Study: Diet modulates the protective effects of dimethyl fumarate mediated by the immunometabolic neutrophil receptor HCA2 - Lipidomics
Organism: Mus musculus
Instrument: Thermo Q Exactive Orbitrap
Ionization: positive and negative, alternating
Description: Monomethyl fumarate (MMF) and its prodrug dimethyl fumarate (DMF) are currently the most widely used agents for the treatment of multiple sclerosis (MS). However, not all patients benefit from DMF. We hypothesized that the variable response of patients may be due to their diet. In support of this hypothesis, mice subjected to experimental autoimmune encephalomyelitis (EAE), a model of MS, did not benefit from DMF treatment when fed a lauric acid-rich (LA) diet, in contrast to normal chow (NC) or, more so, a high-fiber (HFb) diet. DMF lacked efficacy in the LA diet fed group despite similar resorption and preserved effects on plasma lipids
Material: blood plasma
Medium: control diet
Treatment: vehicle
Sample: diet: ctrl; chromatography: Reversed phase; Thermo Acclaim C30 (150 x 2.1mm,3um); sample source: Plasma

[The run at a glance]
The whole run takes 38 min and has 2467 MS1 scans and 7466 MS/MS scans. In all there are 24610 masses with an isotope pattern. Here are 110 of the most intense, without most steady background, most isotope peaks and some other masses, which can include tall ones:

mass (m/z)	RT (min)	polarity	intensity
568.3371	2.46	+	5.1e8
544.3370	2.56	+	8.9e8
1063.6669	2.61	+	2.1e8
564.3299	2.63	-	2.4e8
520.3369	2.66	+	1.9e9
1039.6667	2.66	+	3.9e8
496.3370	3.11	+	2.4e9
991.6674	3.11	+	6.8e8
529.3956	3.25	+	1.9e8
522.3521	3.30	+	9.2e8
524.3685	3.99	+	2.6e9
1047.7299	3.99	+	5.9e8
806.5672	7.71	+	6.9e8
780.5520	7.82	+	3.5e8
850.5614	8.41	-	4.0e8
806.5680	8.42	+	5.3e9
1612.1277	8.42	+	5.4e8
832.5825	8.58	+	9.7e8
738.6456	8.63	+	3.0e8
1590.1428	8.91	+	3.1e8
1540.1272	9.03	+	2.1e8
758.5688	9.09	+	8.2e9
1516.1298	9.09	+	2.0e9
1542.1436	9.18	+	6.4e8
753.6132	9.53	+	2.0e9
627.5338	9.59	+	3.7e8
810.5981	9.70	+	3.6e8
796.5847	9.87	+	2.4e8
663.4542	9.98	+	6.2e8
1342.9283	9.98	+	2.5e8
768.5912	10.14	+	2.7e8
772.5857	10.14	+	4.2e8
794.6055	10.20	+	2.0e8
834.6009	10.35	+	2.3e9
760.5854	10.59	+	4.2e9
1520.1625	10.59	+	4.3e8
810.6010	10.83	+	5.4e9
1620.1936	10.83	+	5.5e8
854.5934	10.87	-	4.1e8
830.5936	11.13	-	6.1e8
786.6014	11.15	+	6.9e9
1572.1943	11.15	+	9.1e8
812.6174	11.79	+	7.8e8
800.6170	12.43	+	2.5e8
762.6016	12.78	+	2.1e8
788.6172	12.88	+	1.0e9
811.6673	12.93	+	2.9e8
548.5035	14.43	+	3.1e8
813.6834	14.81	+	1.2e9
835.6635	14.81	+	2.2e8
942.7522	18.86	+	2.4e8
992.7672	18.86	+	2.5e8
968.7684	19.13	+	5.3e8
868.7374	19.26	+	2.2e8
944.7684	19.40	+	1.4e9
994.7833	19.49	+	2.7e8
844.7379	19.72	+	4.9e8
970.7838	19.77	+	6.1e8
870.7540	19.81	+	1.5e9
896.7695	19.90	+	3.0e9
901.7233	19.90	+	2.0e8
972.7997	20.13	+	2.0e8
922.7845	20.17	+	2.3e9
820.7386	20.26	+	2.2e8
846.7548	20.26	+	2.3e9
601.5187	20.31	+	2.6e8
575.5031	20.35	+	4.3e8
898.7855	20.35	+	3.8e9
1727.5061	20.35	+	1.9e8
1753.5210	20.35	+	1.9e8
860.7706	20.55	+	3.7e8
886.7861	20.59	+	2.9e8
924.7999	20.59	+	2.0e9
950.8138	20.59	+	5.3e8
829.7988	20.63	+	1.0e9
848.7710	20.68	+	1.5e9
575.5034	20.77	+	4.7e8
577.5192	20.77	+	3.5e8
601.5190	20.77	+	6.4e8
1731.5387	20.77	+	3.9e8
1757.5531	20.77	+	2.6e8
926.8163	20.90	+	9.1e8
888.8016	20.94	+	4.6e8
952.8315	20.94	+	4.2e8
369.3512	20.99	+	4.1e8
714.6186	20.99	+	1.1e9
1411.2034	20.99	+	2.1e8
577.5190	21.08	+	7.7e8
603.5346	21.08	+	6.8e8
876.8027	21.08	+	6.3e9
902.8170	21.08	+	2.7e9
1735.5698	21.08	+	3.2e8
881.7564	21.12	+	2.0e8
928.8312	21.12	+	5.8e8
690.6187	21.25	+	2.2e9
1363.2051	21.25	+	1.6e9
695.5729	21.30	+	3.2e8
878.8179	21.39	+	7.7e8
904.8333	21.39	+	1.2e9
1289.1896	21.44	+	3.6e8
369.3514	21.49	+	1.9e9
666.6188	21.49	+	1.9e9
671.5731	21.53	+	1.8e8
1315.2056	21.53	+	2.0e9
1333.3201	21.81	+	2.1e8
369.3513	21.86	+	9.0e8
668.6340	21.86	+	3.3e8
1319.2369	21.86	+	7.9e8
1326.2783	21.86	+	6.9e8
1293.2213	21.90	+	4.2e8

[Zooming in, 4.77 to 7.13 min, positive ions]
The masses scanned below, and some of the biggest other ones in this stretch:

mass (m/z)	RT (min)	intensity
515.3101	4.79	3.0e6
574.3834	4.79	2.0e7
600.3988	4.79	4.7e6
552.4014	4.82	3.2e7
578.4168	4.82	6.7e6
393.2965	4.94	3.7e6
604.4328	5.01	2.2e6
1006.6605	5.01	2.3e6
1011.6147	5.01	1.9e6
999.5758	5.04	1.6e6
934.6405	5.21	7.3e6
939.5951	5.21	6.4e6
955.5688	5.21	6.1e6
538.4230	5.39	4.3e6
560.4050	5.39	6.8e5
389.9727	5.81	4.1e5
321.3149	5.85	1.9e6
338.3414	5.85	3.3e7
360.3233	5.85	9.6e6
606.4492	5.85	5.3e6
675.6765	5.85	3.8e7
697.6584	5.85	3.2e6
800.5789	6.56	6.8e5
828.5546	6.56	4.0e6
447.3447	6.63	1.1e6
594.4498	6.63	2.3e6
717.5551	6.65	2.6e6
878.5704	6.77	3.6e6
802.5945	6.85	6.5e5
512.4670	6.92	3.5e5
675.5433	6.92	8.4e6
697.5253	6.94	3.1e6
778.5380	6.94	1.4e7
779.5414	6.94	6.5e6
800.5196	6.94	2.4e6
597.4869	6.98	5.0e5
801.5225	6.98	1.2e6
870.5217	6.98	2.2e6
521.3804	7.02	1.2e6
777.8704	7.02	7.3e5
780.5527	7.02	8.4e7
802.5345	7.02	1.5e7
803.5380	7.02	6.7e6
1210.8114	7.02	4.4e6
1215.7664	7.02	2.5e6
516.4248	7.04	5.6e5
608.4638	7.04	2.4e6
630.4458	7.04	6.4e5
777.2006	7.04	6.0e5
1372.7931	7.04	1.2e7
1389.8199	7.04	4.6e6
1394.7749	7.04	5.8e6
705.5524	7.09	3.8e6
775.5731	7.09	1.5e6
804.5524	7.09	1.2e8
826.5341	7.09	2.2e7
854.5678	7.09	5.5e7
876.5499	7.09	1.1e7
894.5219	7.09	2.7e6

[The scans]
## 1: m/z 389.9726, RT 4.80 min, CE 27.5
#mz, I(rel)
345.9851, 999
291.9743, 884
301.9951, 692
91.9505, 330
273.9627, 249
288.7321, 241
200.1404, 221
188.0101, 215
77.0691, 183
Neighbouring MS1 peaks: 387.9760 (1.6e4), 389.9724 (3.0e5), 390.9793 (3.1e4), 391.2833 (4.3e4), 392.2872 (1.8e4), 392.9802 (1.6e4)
Likely inorganic or metal-containing ion. Estimated probability 0.80.

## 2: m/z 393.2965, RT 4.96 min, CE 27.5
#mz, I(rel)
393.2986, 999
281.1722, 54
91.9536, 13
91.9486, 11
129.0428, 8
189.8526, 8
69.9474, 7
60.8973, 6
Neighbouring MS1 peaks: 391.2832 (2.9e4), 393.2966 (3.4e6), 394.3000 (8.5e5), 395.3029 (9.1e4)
[M+Na]+ of C22H42O4; best candidate, uncertain: Di(2-ethylhexyl) adipate, CCCCC(CC)COC(=O)CCCCC(=O)OCC(CC)CCCC. Estimated probability 0.54.
Candidates for C22H42O4 [M+Na]+, with the chance of each: Di(2-ethylhexyl) adipate, CCCCC(CC)COC(=O)CCCCC(=O)OCC(CC)CCCC, p=0.54; Dioctyl adipate, CCCCCCCCOC(=O)CCCCC(=O)OCCCCCCCC, p=0.11; none of these, p=0.35
Peaks: m/z 393.2986 C22H42NaO4+ (precursor); m/z 281.1722 C14H26NaO4+

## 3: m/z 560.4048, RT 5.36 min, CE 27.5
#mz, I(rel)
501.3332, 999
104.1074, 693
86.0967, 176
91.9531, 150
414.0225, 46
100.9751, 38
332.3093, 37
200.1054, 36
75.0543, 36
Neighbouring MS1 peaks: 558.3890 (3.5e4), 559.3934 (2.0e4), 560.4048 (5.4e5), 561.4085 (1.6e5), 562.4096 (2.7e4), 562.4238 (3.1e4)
Likely the lipid LPC O-20:0 (C28H60NO6P, [M+Na]+). Estimated probability 0.76.
Peaks: m/z 501.3332 C25H51NaO6P+ (loss of C3H9N); m/z 104.1074 C5H14NO+; m/z 86.0967 C5H12N+

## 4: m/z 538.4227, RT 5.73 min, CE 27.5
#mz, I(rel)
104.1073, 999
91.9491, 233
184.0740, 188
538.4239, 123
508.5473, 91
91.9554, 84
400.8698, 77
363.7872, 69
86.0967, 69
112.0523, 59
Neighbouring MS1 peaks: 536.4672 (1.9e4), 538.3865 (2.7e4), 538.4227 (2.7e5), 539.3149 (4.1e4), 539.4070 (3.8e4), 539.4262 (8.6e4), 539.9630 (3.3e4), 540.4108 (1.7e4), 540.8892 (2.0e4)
This mass peaks at the same time as that of scan 3, and the two masses fit one molecule, C28H60NO6P, as [M+Na]+ there and [M+H]+ here. That would make the ion C28H61NO6P+.
Candidates for C28H60NO6P [M+H]+, with the chance of each: CC(C)CCCC(C)CCCC(C)CCCC(C)CCC(OP(=O)([O-])OCC[N+](C)(C)C)C(O)CO, p=0.16; CCCCCCCCCCCCCCCCCCOCC(COP(=O)([O-])OCC[N+](C)(C)C)OCC, p=0.07; CCCCCCCCCCCC(C)CCCCCCOCC(COP(=O)([O-])OCC[N+](C)(C)C)OC, p=0.03; CC(C)CCCC(C)CCCC(C)CCCC(C)CCOCC(O)COP(=O)([O-])OCC[N+](C)(C)C (in silico), p=0.03; none of these, p=0.71
Peaks: m/z 538.4239 C28H61NO6P+ (precursor); m/z 184.0740 C5H15NO4P+; m/z 104.1073 C5H14NO+; m/z 86.0967 C5H12N+

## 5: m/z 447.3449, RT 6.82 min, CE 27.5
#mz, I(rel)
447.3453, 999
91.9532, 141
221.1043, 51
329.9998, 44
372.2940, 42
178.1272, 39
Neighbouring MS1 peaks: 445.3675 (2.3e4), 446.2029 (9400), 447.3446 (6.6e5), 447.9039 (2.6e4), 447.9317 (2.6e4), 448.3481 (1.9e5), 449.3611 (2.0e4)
Best ion formula, uncertain: C28H47O4+. Another ion of the same compound would help confirm this.

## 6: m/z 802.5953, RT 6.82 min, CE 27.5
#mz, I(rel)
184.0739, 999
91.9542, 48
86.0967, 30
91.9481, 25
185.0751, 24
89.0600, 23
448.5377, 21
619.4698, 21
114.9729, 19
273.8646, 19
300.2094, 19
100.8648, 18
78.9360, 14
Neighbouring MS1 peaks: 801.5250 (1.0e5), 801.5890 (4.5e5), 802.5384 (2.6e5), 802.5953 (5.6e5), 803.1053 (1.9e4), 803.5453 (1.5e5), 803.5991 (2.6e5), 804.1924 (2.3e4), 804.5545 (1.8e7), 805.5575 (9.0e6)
[M+H]+ of PC 36:2;O, C44H84NO9P. Estimated probability 0.90.
Peaks: m/z 184.0739 C5H15NO4P+

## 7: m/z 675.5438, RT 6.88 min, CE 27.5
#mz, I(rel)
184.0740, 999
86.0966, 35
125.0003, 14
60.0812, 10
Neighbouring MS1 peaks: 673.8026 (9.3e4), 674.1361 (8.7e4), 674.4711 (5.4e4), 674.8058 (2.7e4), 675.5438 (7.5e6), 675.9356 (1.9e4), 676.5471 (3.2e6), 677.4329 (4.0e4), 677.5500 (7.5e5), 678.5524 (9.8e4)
The ion is C37H76N2O6P+. Estimated probability 1.00.
Peaks: m/z 184.0740 C5H15NO4P+

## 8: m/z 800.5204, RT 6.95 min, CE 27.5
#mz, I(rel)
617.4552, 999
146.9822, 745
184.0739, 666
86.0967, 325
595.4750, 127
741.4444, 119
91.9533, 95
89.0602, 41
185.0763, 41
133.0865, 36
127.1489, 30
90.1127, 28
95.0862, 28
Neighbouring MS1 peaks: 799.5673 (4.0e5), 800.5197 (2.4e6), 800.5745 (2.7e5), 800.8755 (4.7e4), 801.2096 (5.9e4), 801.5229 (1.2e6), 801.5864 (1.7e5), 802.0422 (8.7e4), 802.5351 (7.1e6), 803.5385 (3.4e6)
C44H76NNaO8P+; most likely C44H76NO8P as [M+Na]+. No structure assigned. Estimated probability 0.91. Class: Glycerophospholipids.
Peaks: m/z 741.4444 C41H67NaO8P+ (loss of C3H9N); m/z 146.9822 C2H5NaO4P+; m/z 86.0967 C5H12N+

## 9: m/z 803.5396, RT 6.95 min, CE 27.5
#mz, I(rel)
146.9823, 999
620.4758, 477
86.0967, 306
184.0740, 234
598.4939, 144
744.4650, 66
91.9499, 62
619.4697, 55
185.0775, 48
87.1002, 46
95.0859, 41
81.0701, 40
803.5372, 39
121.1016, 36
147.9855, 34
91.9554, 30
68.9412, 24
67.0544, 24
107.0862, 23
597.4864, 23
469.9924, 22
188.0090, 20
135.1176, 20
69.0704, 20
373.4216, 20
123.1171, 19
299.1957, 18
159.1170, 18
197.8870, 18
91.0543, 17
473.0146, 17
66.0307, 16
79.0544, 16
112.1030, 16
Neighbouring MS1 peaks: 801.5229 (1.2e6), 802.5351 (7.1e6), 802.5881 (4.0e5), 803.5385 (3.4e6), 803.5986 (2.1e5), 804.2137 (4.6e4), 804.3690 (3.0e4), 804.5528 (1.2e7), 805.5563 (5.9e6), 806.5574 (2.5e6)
Best ion formula, uncertain: C46H77NO8P+. The selected precursor is its M+1 isotope peak. Estimated probability 0.65.

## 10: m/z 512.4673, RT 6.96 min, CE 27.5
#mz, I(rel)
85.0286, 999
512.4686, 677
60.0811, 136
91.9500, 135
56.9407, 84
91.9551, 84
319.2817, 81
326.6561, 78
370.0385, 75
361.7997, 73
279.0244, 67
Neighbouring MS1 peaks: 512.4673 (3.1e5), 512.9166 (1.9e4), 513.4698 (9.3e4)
The ion is C31H62NO4+. Estimated probability 0.97. Class: Fatty Acyls. This scan alone may not settle the call.
Peaks: m/z 512.4686 C31H62NO4+ (precursor); m/z 85.0286 C4H5O2+; m/z 60.0811 C3H10N+

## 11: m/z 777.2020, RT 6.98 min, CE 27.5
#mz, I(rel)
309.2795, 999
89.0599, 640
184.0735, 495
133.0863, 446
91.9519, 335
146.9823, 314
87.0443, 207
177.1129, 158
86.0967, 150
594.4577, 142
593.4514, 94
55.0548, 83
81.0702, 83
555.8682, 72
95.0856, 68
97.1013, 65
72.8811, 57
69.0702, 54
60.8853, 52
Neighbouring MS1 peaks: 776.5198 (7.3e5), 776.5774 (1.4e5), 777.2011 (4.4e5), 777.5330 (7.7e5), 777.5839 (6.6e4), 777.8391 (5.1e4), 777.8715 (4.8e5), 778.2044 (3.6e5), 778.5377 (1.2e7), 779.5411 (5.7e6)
By mass alone: 97.1013 C7H13+, 95.0856 C7H11+, 89.0599 C4H9O2+, 87.0443 C4H7O2+, 86.0967 C5H12N+, 81.0702 C6H9+, 69.0702 C5H9+, 55.0548 C4H7+. Often a marker: 89.0599 (polyethylene glycol unit); isomers are possible. The spectrum may be mixed.

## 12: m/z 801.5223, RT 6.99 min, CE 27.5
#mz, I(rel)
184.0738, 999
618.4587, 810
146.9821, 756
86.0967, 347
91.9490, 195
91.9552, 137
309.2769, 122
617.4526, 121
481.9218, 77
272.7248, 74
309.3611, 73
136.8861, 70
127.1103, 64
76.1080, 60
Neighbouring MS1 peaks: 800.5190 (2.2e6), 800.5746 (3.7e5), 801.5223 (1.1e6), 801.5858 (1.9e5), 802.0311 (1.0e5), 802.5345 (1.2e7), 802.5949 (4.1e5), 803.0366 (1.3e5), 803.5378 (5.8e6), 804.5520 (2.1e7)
Best ion formula, uncertain: C44H76NNaO8P+. Estimated probability 0.74. Class: Glycerophospholipids. The selected precursor is its M+1 isotope peak.

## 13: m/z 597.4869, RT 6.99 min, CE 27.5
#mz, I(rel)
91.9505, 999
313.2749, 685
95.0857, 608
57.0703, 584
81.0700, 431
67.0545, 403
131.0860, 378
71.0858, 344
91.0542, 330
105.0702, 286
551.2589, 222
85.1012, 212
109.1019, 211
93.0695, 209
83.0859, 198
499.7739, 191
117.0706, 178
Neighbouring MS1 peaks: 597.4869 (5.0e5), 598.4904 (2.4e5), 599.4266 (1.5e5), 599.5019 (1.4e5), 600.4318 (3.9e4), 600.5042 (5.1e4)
The ion is C39H65O4+. This scan alone may not settle the call. Estimated probability 0.91.
Peaks: m/z 313.2749 C19H37O3+; m/z 131.0860 C10H11+; m/z 117.0706 C9H9+; m/z 109.1019 C8H13+; m/z 105.0702 C8H9+; m/z 95.0857 C7H11+; m/z 93.0695 C7H9+; m/z 91.0542 C7H7+; m/z 85.1012 C6H13+; m/z 83.0859 C6H11+; m/z 81.0700 C6H9+; m/z 71.0858 C5H11+; m/z 67.0545 C5H7+; m/z 57.0703 C4H9+

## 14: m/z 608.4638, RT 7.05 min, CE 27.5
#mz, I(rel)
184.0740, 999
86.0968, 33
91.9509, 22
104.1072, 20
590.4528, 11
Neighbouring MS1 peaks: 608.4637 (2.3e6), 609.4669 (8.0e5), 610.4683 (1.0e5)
Level 3: LPC 24:0 | C32H66NO7P | [M+H]+.
Peaks: m/z 184.0740 C5H15NO4P+

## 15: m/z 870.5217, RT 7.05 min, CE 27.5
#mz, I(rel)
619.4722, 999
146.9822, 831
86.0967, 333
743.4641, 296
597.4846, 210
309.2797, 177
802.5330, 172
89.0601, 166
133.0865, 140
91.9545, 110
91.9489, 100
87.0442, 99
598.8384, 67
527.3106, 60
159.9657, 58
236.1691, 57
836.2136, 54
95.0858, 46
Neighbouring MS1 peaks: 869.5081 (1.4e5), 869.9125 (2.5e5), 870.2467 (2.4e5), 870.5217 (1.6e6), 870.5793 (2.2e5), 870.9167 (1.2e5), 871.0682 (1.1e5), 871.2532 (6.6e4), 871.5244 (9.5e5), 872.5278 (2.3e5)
By mass alone: 89.0601 C4H9O2+, 87.0442 C4H7O2+, 86.0967 C5H12N+. Often a marker: 89.0601 (polyethylene glycol unit), 86.0967 (leucine or isoleucine immonium); isomers are possible.

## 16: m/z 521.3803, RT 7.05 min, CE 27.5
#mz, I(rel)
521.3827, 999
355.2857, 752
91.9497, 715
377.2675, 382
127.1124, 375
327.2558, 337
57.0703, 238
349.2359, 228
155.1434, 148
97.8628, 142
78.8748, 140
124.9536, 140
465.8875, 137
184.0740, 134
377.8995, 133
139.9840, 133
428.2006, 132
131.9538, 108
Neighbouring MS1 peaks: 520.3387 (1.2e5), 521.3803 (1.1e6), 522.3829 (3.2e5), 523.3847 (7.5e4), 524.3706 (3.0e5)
C29H54NaO6+; most likely C29H54O6 as [M+Na]+. No structure assigned. Estimated probability 0.95. Class: Glycerolipids.
Peaks: m/z 521.3827 C29H54NaO6+ (precursor); m/z 377.2675 C21H38NaO4+; m/z 349.2359 C19H34NaO4+; m/z 327.2558 C19H35O4+; m/z 155.1434 C10H19O+; m/z 127.1124 C8H15O+; m/z 57.0703 C4H9+

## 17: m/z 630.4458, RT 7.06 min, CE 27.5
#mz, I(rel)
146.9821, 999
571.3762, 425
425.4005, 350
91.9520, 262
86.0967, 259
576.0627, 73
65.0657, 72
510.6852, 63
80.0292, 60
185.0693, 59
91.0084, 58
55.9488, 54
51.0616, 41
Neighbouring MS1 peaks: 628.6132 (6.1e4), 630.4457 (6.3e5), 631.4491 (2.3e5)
Comes out with scan 14, and together they fit one molecule, C32H66NO7P, as [M+H]+ there and [M+Na]+ here. The ion is then C32H66NNaO7P+.
Peaks: m/z 571.3762 C29H57NaO7P+ (loss of C3H9N); m/z 425.4005 C27H53O3+; m/z 146.9821 C2H5NaO4P+; m/z 86.0967 C5H12N+

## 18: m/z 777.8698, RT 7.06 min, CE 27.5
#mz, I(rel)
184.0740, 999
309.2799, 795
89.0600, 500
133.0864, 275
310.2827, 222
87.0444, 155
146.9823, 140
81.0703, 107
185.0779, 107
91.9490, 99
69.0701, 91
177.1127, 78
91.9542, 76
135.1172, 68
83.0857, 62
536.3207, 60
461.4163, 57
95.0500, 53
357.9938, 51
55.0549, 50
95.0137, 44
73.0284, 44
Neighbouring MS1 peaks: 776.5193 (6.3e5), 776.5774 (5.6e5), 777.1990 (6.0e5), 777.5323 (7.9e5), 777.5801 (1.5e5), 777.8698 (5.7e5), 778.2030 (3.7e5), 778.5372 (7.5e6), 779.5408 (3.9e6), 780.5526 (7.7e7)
By mass alone: 135.1172 C10H15+, 95.0500 C6H7O+, 89.0600 C4H9O2+, 87.0444 C4H7O2+, 83.0857 C6H11+, 81.0703 C6H9+, 69.0701 C5H9+, 55.0549 C4H7+. Often a marker: 89.0600 (polyethylene glycol unit); isomers are possible. The spectrum may be mixed.

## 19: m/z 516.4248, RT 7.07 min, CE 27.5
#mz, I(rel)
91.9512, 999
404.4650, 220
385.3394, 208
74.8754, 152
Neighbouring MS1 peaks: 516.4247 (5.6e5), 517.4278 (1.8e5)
Appears at about the same time as scan 16, and the two masses fit one molecule, C29H54O6, as [M+Na]+ there and [M+NH4]+ here. The ion is then C29H58NO6+.

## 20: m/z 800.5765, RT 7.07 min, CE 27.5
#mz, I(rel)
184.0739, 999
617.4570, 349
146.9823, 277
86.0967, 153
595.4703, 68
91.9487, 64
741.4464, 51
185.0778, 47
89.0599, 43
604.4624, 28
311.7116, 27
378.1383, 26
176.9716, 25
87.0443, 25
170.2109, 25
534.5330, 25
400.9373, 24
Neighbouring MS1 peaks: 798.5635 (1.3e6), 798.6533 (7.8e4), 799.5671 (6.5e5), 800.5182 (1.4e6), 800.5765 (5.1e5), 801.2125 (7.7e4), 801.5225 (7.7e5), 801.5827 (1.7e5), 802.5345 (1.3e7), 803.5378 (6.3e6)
C44H83NO9P+; most likely C44H82NO9P as [M+H]+. No structure assigned. Estimated probability 0.73. Class: Glycerophospholipids. The spectrum may be mixed.
Peaks: m/z 617.4570 C34H66O7P+; m/z 595.4703 C32H68O7P+; m/z 184.0739 C5H15NO4P+; m/z 86.0967 C5H12N+

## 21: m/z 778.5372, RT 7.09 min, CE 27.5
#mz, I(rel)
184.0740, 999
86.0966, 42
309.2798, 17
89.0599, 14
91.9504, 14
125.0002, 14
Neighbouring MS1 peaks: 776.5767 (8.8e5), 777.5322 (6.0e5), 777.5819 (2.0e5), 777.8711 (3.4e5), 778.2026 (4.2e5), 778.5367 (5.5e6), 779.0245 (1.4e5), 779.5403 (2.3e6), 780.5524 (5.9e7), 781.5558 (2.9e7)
Elutes with scan 8, and the two masses fit one molecule, C44H76NO8P, as [M+Na]+ there and [M+H]+ here. PC 36:6, C44H76NO8P, [M+H]+; phosphatidylcholine by its class-specific fragments.
Peaks: m/z 184.0740 C5H15NO4P+; m/z 86.0966 C5H12N+

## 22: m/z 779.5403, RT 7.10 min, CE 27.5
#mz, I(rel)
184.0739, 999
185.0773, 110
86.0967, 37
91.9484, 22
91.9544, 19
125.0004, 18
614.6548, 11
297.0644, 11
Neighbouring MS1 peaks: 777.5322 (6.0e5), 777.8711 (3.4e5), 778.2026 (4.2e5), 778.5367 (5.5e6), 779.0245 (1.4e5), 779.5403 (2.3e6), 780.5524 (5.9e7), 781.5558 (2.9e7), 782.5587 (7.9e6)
Likely the lipid PC 36:6 (C44H76NO8P, [M+H]+). The selected precursor is its M+1 isotope peak. Estimated probability 0.77.

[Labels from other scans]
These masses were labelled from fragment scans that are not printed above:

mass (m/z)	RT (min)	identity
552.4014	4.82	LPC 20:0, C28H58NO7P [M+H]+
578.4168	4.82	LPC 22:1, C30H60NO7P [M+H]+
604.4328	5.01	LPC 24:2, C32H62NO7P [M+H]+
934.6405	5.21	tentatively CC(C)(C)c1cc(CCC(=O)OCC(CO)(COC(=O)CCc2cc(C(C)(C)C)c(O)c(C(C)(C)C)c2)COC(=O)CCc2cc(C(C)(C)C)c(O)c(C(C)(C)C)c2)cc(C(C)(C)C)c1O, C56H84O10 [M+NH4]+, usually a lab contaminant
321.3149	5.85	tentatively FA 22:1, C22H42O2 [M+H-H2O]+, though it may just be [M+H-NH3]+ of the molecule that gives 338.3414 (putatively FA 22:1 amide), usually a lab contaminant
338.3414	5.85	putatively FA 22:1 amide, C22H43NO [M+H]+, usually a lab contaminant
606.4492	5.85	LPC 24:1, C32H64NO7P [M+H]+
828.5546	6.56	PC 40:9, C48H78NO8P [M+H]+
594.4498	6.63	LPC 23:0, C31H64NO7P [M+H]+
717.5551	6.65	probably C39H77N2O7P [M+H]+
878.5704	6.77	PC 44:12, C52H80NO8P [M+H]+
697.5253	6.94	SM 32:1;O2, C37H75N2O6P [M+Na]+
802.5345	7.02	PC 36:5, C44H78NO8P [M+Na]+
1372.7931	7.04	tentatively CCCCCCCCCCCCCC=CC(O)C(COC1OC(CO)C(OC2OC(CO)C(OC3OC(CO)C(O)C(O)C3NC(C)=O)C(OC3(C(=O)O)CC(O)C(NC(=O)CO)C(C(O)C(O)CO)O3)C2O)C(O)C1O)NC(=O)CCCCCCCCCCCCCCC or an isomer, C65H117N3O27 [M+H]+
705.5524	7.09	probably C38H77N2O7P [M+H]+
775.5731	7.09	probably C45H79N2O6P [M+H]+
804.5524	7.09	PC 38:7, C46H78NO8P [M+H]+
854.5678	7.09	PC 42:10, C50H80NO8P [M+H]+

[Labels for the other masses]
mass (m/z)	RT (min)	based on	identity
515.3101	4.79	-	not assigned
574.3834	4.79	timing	probably [M+Na]+ of the molecule that gives 552.4014 (LPC 20:0)
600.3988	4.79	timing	probably [M+Na]+ of the molecule that gives 578.4168 (LPC 22:1)
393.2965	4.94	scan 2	tentatively Di(2-ethylhexyl) adipate, C22H42O4 [M+Na]+, usually a lab contaminant
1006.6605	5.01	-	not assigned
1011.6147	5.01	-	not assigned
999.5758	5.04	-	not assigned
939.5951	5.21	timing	probably [M+Na]+ of the molecule that gives 934.6405 (C56H84O10), usually a lab contaminant
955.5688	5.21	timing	probably [M+K]+ of the molecule that gives 934.6405 (C56H84O10), usually a lab contaminant
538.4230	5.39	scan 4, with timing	probably [M+H]+ of the molecule that gives 560.4050 (likely LPC O-20:0)
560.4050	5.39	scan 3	likely LPC O-20:0, C28H60NO6P [M+Na]+
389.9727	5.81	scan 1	probably an inorganic or metal-containing ion
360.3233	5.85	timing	probably [M+Na]+ of the molecule that gives 338.3414 (putatively FA 22:1 amide), usually a lab contaminant
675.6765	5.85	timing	probably [2M+H]+ of the molecule that gives 338.3414 (putatively FA 22:1 amide), usually a lab contaminant
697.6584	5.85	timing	probably [2M+Na]+ of the molecule that gives 338.3414 (putatively FA 22:1 amide), usually a lab contaminant
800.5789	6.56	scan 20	probably C44H82NO9P [M+H]+ (the spectrum may be mixed)
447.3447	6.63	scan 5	tentatively C28H47O4+
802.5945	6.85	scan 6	PC 36:2;O, C44H84NO9P [M+H]+
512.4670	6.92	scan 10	probably C31H62NO4+
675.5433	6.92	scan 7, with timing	probably [M+H]+ of the molecule that gives 697.5253 (SM 32:1;O2)
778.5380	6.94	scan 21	PC 36:6, C44H76NO8P [M+H]+
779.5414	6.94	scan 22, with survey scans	probably an isotope peak of 778.5380
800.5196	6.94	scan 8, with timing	probably [M+Na]+ of the molecule that gives 778.5380 (PC 36:6)
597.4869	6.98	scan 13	probably C39H65O4+
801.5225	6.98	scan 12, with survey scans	probably an isotope peak of 800.5196
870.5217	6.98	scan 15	not assigned
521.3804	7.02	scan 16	probably C29H54O6 [M+Na]+
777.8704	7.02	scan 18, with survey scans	probably an isotope peak of 777.2006
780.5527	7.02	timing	probably [M+H]+ of the molecule that gives 802.5345 (PC 36:5)
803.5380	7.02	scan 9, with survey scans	probably an isotope peak of 802.5345
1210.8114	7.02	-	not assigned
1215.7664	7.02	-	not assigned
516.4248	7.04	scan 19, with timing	probably [M+NH4]+ of the molecule that gives 521.3804 (C29H54O6)
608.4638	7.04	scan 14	LPC 24:0, C32H66NO7P [M+H]+
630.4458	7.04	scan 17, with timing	probably [M+Na]+ of the molecule that gives 608.4638 (LPC 24:0)
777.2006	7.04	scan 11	not assigned
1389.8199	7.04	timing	probably [M+NH4]+ of the molecule that gives 1372.7931 (C65H117N3O27)
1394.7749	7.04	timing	probably [M+Na]+ of the molecule that gives 1372.7931 (C65H117N3O27)
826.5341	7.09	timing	probably [M+Na]+ of the molecule that gives 804.5524 (PC 38:7)
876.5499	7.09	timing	probably [M+Na]+ of the molecule that gives 854.5678 (PC 42:10)
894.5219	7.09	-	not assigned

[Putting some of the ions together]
- At 4.82 min, 2 masses probably come from one molecule, LPC 20:0 (C28H58NO7P): 552.4014 [M+H]+ and 574.3834 [M+Na]+.
- At 4.82 min, 2 masses probably come from one molecule, LPC 22:1 (C30H60NO7P): 578.4168 [M+H]+ and 600.3988 [M+Na]+.
- At 5.21 min, 3 masses probably come from one molecule, tentatively CC(C)(C)c1cc(CCC(=O)OCC(CO)(COC(=O)CCc2cc(C(C)(C)C)c(O)c(C(C)(C)C)c2)COC(=O)CCc2cc(C(C)(C)C)c(O)c(C(C)(C)C)c2)cc(C(C)(C)C)c1O (C56H84O10), usually a lab contaminant: 934.6405 [M+NH4]+, 939.5951 [M+Na]+ and 955.5688 [M+K]+.
- At 5.39 min, 2 masses probably come from one molecule, likely LPC O-20:0 (C28H60NO6P): 560.4050 [M+Na]+ and 538.4230 [M+H]+.
- At 5.85 min, 4 masses probably come from one molecule, putatively FA 22:1 amide (C22H43NO), usually a lab contaminant: 338.3414 [M+H]+, 360.3233 [M+Na]+, 675.6765 [2M+H]+ and 697.6584 [2M+Na]+.
- At 6.94 min, 2 masses probably come from one molecule, PC 36:6 (C44H76NO8P): 778.5380 [M+H]+ and 800.5196 [M+Na]+.
- At 6.94 min, 2 masses probably come from one molecule, SM 32:1;O2 (C37H75N2O6P): 697.5253 [M+Na]+ and 675.5433 [M+H]+.
- At 7.02 min, 2 masses probably come from one molecule, PC 36:5 (C44H78NO8P): 802.5345 [M+Na]+ and 780.5527 [M+H]+.
- At 7.02 min, 2 masses probably come from one molecule, C29H54O6: 521.3804 [M+Na]+ and 516.4248 [M+NH4]+.
- At 7.04 min, 2 masses probably come from one molecule, LPC 24:0 (C32H66NO7P): 608.4638 [M+H]+ and 630.4458 [M+Na]+.
- At 7.04 min, 3 masses probably come from one molecule, tentatively CCCCCCCCCCCCCC=CC(O)C(COC1OC(CO)C(OC2OC(CO)C(OC3OC(CO)C(O)C(O)C3NC(C)=O)C(OC3(C(=O)O)CC(O)C(NC(=O)CO)C(C(O)C(O)CO)O3)C2O)C(O)C1O)NC(=O)CCCCCCCCCCCCCCC or an isomer (C65H117N3O27): 1372.7931 [M+H]+, 1394.7749 [M+Na]+ and 1389.8199 [M+NH4]+.
- At 7.09 min, 2 masses probably come from one molecule, PC 38:7 (C46H78NO8P): 804.5524 [M+H]+ and 826.5341 [M+Na]+.
- At 7.09 min, 2 masses probably come from one molecule, PC 42:10 (C50H80NO8P): 854.5678 [M+H]+ and 876.5499 [M+Na]+.